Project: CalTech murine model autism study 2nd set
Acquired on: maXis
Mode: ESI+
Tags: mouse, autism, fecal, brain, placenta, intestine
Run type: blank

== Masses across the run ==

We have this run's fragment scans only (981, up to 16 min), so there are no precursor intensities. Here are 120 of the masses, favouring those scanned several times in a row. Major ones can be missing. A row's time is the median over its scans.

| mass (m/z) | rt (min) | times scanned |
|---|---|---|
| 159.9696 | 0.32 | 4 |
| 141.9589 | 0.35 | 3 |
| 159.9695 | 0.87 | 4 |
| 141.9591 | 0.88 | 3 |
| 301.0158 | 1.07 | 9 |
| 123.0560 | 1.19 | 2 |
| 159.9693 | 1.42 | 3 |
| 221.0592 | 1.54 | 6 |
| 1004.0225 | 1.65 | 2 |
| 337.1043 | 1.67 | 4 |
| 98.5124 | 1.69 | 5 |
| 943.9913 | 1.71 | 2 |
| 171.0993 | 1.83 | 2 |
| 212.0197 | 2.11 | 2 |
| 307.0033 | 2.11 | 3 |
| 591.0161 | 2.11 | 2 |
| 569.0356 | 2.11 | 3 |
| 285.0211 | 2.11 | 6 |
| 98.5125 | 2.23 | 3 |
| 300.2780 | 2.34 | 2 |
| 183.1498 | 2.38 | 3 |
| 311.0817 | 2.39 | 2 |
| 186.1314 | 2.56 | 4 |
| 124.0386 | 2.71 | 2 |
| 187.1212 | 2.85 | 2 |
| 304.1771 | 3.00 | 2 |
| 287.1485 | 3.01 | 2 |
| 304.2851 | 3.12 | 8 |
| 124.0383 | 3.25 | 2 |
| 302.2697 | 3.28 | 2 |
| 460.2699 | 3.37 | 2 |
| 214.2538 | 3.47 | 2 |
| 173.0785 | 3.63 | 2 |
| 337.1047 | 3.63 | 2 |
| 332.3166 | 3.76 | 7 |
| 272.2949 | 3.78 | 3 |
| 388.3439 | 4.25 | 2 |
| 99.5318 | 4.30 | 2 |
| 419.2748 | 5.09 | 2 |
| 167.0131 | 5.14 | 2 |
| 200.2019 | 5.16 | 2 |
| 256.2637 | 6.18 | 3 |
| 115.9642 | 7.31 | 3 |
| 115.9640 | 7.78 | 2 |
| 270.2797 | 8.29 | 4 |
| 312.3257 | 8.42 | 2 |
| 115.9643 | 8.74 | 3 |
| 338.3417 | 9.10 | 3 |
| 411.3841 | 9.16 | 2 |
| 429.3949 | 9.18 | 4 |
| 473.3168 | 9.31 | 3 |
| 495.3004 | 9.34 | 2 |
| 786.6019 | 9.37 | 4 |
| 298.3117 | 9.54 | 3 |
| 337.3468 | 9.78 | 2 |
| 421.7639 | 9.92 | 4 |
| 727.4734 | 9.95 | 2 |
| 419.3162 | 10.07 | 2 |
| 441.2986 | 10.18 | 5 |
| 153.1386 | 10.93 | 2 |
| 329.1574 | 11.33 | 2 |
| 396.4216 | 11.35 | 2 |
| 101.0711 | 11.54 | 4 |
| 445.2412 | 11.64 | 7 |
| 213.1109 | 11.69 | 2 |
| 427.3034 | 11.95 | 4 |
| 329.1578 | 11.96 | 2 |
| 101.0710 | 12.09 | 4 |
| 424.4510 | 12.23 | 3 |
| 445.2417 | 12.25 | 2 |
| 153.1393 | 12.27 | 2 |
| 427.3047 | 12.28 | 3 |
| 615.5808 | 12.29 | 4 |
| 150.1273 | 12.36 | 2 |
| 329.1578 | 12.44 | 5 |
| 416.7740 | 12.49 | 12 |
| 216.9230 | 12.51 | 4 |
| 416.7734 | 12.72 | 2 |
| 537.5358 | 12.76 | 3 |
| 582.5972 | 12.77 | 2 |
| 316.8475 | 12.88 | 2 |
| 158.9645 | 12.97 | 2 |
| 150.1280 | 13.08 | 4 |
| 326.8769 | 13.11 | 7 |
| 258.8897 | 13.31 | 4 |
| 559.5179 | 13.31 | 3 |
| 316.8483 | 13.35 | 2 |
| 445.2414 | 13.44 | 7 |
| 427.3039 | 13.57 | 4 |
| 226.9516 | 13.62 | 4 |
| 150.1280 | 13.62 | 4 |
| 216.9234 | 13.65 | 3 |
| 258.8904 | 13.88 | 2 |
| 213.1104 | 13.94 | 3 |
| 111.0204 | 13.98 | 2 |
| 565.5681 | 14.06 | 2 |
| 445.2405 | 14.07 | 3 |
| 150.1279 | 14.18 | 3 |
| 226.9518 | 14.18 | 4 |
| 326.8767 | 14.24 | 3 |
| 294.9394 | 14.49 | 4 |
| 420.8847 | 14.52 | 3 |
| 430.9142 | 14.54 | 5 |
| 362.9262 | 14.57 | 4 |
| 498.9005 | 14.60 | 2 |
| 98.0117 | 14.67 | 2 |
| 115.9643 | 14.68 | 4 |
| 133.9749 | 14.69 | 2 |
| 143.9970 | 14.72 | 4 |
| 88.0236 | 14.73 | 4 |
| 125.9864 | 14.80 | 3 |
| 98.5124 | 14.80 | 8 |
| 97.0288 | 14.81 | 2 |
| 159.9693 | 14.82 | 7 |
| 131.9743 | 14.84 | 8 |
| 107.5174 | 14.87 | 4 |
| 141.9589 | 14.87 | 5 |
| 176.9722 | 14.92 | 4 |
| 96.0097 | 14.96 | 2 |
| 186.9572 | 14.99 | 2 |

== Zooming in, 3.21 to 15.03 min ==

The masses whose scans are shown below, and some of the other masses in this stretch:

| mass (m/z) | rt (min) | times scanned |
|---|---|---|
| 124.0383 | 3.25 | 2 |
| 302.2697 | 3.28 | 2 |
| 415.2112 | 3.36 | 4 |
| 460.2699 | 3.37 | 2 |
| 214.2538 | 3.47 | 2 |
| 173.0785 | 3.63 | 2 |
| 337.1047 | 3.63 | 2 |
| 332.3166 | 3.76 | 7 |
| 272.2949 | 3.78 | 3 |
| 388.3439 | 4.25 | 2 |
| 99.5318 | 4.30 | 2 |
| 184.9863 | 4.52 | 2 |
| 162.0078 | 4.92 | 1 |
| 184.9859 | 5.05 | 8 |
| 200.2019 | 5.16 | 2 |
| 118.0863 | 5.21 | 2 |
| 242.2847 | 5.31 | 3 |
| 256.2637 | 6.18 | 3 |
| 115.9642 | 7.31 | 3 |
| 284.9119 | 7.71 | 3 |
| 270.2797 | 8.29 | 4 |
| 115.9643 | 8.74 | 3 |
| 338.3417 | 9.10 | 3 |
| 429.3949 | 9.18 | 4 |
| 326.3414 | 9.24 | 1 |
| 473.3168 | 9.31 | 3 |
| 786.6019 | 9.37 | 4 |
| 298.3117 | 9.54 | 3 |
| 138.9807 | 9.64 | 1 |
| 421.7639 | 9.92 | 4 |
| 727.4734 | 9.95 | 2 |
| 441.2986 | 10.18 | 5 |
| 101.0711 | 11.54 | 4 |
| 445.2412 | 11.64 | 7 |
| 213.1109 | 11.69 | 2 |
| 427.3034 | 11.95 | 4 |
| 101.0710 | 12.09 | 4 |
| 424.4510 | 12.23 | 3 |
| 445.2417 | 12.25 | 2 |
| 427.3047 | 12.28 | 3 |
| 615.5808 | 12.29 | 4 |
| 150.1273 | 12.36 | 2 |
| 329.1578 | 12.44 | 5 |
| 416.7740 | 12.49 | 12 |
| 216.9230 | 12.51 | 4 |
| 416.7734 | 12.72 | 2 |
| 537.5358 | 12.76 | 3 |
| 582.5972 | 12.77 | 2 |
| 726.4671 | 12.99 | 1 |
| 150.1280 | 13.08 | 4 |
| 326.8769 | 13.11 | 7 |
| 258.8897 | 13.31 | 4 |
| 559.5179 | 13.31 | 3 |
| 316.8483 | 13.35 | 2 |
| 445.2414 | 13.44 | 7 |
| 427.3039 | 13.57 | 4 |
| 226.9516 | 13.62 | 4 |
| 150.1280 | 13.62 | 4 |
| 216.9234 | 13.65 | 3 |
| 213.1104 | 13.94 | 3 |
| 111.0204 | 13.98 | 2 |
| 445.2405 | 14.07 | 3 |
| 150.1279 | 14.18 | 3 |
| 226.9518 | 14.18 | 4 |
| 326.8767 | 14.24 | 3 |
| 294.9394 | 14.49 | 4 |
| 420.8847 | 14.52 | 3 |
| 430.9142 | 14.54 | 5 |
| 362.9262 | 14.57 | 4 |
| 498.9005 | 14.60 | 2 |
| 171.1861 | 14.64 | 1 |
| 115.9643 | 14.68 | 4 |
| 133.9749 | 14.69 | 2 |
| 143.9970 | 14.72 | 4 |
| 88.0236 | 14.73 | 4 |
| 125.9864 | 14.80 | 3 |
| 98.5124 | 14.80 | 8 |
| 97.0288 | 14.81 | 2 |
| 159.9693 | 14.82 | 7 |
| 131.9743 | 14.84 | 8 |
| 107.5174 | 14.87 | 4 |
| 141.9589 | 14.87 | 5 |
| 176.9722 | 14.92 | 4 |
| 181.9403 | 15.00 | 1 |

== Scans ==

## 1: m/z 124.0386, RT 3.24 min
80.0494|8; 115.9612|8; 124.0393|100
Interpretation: Tentative composition C6H6NO2+. A better scan would help confirm this.

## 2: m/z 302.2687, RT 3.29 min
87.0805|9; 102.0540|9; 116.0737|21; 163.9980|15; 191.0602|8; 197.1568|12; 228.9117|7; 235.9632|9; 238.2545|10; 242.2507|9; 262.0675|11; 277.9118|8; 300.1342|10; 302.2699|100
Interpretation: The ion is C17H36NO3+. A better scan would help confirm this.

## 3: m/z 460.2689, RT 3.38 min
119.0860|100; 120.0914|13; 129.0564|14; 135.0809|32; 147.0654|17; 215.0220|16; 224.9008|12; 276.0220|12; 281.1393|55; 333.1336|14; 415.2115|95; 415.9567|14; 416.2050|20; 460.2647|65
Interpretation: Neutral losses: C2H7N to 415.2115. Candidate ion formulas, none certain: C26H38NO6+, score 0.28. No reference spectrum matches.

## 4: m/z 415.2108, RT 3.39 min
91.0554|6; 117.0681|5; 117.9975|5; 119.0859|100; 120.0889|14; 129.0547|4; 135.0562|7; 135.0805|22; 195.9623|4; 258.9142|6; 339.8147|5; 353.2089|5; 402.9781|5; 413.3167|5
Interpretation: [M+Na]+ of C22H32O6; a weak lead is CC(=O)OC1(C)C(OC(=O)C2(C)OC2C)CCC2(C)CC(=O)C(=C(C)C)CC21 or something close to it. Class: Prenol lipids.
Peaks:
- 353.2089: C21H30NaO3+ (loss of CH2O3)
- 135.0805: C9H11O+
- 129.0547: C6H9O3+
- 119.0859: C9H11+
- 91.0554: C7H7+
Possible structures for C22H32O6 [M+Na]+ (probability):
- 0.43 CC(=O)OC1(C)C(OC(=O)C2(C)OC2C)CCC2(C)CC(=O)C(=C(C)C)CC21
- 0.57 something else

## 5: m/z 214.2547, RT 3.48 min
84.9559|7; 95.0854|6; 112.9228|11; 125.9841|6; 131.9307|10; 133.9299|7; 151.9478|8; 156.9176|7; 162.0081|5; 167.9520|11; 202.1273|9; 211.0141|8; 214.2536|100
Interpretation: Tentative composition C14H32N+. A better scan would help confirm this.

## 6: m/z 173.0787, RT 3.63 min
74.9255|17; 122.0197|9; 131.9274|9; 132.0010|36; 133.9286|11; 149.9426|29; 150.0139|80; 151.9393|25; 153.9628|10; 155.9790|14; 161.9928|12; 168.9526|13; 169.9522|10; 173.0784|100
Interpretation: Tentative composition C6H14NaO4+. This spectrum alone may not be enough to confirm it. Some main peaks are unassigned, so the spectrum may be mixed.

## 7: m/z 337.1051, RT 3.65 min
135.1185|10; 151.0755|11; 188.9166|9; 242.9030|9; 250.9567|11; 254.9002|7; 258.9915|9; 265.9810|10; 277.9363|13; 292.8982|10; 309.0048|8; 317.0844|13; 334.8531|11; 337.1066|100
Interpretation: Tentative composition C18H18NaO5+. Another ion of the same compound would help confirm this.

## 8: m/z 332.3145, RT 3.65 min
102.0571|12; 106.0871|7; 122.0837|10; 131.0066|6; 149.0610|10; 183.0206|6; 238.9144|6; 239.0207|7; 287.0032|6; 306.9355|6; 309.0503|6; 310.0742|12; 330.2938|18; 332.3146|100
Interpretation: Tentative composition C19H42NO3+. A better scan would help confirm this.

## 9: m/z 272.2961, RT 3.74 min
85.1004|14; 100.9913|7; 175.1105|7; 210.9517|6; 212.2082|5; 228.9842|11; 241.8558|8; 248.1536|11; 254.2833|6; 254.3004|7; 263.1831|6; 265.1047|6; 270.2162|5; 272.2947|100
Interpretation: Tentative composition C17H38NO+. A better scan would help confirm this.

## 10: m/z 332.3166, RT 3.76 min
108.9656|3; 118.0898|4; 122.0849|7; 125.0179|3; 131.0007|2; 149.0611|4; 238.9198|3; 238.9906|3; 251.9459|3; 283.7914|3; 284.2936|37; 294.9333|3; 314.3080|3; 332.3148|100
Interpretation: Tentative composition C19H42NO3+.
Peaks:
- 332.3148: C19H42NO3+ (precursor)
- 314.3080: C19H40NO2+ (loss of H2O)
- 284.2936: C18H38NO+ (loss of CH4O2)

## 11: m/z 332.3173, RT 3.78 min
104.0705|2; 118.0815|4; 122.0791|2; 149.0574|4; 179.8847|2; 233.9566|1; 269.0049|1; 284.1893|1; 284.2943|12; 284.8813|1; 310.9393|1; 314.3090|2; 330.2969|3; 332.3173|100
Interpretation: Tentative composition C19H42NO3+.

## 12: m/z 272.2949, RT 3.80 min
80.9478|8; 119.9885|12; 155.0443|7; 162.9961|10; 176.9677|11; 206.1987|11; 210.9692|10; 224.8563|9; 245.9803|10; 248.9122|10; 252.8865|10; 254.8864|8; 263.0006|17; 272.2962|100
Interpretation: Tentative composition C17H38NO+. A better scan would help confirm this.

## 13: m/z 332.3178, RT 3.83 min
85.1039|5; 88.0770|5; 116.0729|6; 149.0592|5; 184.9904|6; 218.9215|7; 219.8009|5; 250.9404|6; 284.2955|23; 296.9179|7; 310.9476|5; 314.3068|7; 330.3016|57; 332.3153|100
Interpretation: Tentative composition C19H42NO3+.

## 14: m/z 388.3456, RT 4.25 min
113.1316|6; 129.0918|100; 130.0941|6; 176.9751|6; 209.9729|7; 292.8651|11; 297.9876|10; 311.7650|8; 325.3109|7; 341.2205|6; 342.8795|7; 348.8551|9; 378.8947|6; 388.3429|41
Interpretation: Candidate ion formulas, none certain: C22H46NO4+, score 0.11. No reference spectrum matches.

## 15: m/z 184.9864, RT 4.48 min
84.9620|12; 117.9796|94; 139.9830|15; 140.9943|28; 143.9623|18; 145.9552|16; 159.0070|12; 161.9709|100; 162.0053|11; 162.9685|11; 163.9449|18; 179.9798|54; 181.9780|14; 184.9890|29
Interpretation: Reads as inorganic or metal-containing ion.

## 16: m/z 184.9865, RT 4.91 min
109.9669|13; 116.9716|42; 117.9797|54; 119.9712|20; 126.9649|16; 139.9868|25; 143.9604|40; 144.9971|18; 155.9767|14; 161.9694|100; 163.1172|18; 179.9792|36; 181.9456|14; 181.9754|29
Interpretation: Reads as inorganic or metal-containing ion.

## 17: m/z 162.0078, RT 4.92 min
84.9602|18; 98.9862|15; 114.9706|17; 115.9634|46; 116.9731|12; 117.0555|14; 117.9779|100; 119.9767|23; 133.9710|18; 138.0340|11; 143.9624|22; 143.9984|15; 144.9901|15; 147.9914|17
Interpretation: Neutral losses: H2O to 143.9984. Formula: undetermined. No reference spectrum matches.

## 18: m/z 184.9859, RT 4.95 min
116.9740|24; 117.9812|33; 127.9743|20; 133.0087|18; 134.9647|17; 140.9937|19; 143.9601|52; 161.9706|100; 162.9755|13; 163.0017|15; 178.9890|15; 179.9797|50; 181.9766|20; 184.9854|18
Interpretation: Reads as inorganic or metal-containing ion.

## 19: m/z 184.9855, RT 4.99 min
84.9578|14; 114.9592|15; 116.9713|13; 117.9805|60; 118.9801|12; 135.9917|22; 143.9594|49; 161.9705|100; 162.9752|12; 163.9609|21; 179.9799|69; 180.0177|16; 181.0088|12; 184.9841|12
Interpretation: Reads as inorganic or metal-containing ion.

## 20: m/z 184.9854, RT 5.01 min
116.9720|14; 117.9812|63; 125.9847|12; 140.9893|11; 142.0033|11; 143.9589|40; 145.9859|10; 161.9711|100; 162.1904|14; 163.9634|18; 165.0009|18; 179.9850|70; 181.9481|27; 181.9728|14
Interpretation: Reads as inorganic or metal-containing ion.

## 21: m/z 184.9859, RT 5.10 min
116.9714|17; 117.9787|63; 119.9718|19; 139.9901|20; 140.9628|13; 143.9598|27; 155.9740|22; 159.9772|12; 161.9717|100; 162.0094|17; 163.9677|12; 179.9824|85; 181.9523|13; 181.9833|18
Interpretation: Reads as inorganic or metal-containing ion.

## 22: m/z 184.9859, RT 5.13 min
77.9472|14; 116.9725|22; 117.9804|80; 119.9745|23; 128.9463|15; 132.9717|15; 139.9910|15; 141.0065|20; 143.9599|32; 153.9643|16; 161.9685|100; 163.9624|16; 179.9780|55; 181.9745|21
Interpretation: Reads as inorganic or metal-containing ion.

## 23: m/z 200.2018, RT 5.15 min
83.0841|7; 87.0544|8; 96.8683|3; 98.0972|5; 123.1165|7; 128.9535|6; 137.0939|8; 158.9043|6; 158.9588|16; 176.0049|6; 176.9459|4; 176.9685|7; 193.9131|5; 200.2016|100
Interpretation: Tentative composition C12H26NO+. A better scan would help confirm this.

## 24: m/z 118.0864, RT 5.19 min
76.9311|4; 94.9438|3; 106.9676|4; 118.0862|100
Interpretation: The ion is C5H12NO2+.

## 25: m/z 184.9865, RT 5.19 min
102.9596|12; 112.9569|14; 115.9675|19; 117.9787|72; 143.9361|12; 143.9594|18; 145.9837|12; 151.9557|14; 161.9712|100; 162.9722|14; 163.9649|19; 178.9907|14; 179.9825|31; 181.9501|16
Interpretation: Reads as inorganic or metal-containing ion. A better scan would help confirm this.

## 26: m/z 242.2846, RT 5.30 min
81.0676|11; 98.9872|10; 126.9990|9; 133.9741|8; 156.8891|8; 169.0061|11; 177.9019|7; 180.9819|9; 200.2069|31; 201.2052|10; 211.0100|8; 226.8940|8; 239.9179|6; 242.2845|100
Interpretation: Tentative composition C16H36N+.

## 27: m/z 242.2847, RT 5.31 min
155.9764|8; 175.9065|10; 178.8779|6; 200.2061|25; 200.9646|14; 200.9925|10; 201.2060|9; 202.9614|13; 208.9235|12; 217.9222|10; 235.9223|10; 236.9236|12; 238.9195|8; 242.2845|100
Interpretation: Tentative composition C16H36N+.

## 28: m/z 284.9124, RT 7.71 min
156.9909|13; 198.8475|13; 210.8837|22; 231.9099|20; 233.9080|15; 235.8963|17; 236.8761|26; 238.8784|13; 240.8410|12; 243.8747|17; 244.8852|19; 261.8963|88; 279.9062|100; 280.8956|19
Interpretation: Formula: undetermined. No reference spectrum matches.

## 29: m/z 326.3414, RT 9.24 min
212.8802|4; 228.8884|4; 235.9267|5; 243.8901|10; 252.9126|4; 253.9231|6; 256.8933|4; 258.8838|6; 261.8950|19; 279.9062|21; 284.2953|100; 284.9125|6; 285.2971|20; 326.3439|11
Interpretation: Tentative composition C21H44NO+.
Peaks:
- 326.3439: C21H44NO+ (precursor)
- 284.2953: C18H38NO+ (loss of C3H6)

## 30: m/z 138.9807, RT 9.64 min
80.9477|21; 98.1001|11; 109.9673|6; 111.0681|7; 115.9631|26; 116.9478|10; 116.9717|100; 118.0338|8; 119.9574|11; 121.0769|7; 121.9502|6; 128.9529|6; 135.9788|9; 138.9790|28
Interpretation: Reads as inorganic or metal-containing ion.

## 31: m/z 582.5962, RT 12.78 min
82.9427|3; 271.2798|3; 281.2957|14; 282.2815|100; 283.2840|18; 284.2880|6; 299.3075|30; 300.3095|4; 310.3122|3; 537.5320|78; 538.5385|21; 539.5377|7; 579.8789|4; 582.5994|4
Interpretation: [M+NH4]+ of C36H72N2O2; a weak lead is N-[2-(hexadecanoylamino)ethyl]octadecanamide, CCCCCCCCCCCCCCCCCC(=O)NCCNC(=O)CCCCCCCCCCCCCCC or something close to it.
Peaks:
- 582.5994: C36H76N3O2+ (precursor)
- 299.3075: C18H39N2O+
- 282.2815: C18H36NO+
- 281.2957: C18H37N2+

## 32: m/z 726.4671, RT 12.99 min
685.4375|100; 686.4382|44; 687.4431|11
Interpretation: Candidate ion formulas, none certain: C35H68NO14+, score 0.39. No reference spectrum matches.

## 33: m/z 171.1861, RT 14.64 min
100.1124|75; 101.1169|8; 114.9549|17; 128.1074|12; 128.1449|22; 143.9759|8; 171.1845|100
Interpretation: Tentative composition C10H23N2+. This spectrum alone may not be enough to confirm it.
Peaks:
- 171.1845: C10H23N2+ (precursor)
- 100.1124: C6H14N+ (loss of C4H9N)

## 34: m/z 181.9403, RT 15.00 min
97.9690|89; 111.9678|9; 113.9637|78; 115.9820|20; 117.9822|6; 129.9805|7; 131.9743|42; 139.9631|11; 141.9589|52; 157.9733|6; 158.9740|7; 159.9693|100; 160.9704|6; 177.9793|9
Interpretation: Reads as inorganic or metal-containing ion.

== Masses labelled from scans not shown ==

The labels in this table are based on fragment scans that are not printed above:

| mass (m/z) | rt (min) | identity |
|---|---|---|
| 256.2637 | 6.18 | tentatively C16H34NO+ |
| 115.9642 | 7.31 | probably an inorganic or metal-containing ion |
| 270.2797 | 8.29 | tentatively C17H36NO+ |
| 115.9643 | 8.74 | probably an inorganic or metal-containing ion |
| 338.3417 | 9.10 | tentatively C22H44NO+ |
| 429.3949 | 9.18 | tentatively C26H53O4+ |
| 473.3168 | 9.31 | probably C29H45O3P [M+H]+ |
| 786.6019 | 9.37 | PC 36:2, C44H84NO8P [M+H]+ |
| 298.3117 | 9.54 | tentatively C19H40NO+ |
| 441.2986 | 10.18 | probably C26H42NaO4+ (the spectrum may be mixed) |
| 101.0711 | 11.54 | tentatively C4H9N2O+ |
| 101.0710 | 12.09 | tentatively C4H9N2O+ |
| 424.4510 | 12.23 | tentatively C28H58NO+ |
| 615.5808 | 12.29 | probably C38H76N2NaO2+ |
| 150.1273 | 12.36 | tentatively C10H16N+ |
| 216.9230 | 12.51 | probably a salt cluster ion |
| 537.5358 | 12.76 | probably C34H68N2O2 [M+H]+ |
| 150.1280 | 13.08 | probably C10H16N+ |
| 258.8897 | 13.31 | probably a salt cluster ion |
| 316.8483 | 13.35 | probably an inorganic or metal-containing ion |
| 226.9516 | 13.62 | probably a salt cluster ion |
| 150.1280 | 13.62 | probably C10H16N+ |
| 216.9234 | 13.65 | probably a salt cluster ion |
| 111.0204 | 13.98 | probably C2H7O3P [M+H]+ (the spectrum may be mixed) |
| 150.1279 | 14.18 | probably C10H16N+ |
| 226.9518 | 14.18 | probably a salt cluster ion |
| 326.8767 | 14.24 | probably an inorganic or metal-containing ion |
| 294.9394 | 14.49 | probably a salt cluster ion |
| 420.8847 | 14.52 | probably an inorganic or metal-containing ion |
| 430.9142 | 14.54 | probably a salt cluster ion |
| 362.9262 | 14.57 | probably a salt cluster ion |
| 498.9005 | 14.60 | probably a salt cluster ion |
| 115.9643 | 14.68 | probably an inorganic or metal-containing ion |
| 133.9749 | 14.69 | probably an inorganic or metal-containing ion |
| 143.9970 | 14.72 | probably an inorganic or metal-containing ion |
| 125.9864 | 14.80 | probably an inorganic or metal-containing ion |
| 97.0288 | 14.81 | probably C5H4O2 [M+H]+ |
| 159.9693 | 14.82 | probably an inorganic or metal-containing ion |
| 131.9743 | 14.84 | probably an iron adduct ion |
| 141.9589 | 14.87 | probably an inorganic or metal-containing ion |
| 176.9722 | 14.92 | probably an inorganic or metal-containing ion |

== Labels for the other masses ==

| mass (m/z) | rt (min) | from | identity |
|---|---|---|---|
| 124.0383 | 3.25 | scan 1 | tentatively C6H6NO2+ |
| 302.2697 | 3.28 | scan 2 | probably C17H36NO3+ |
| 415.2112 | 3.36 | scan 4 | tentatively CC(=O)OC1(C)C(OC(=O)C2(C)OC2C)CCC2(C)CC(=O)C(=C(C)C)CC21 or an isomer, C22H32O6 [M+Na]+ |
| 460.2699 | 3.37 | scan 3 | unknown |
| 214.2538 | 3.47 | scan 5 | tentatively C14H32N+ |
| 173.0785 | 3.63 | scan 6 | tentatively C6H14NaO4+ (the spectrum may be mixed) |
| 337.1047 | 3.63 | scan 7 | tentatively C18H18NaO5+ |
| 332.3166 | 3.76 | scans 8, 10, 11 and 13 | tentatively C19H42NO3+ |
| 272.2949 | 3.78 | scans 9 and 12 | tentatively C17H38NO+ |
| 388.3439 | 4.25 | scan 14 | unknown |
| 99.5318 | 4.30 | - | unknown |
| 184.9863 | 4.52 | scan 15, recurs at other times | probably an inorganic or metal-containing ion (perhaps background, or a peak's tail) |
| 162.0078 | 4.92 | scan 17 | unknown |
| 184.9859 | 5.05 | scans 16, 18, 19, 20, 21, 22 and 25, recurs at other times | probably an inorganic or metal-containing ion (perhaps background, or a peak's tail) |
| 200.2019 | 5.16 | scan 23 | tentatively C12H26NO+ |
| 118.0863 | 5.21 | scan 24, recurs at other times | probably C5H12NO2+ (perhaps background, or a peak's tail) |
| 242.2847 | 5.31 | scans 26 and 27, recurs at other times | tentatively C16H36N+ (perhaps background, or a peak's tail) |
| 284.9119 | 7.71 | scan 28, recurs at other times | unknown (perhaps background, or a peak's tail) |
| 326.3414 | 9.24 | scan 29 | tentatively C21H44NO+ |
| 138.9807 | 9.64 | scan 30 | probably an inorganic or metal-containing ion |
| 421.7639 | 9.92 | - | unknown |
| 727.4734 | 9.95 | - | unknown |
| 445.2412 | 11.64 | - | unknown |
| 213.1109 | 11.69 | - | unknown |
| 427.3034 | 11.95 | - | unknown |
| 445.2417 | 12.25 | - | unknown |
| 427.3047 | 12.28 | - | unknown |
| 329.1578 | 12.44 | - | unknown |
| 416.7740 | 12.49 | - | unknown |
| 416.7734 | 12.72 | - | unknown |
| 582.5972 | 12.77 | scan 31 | tentatively N-[2-(hexadecanoylamino)ethyl]octadecanamide or an isomer, C36H72N2O2 [M+NH4]+, usually a lab contaminant |
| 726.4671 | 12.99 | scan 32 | unknown |
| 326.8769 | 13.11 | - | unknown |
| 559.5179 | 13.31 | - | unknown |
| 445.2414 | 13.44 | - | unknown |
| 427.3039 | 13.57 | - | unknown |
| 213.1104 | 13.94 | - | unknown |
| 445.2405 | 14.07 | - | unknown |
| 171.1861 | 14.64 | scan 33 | tentatively C10H23N2+ |
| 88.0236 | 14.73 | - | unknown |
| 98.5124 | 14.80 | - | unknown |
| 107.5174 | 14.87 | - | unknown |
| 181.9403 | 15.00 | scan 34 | probably an inorganic or metal-containing ion |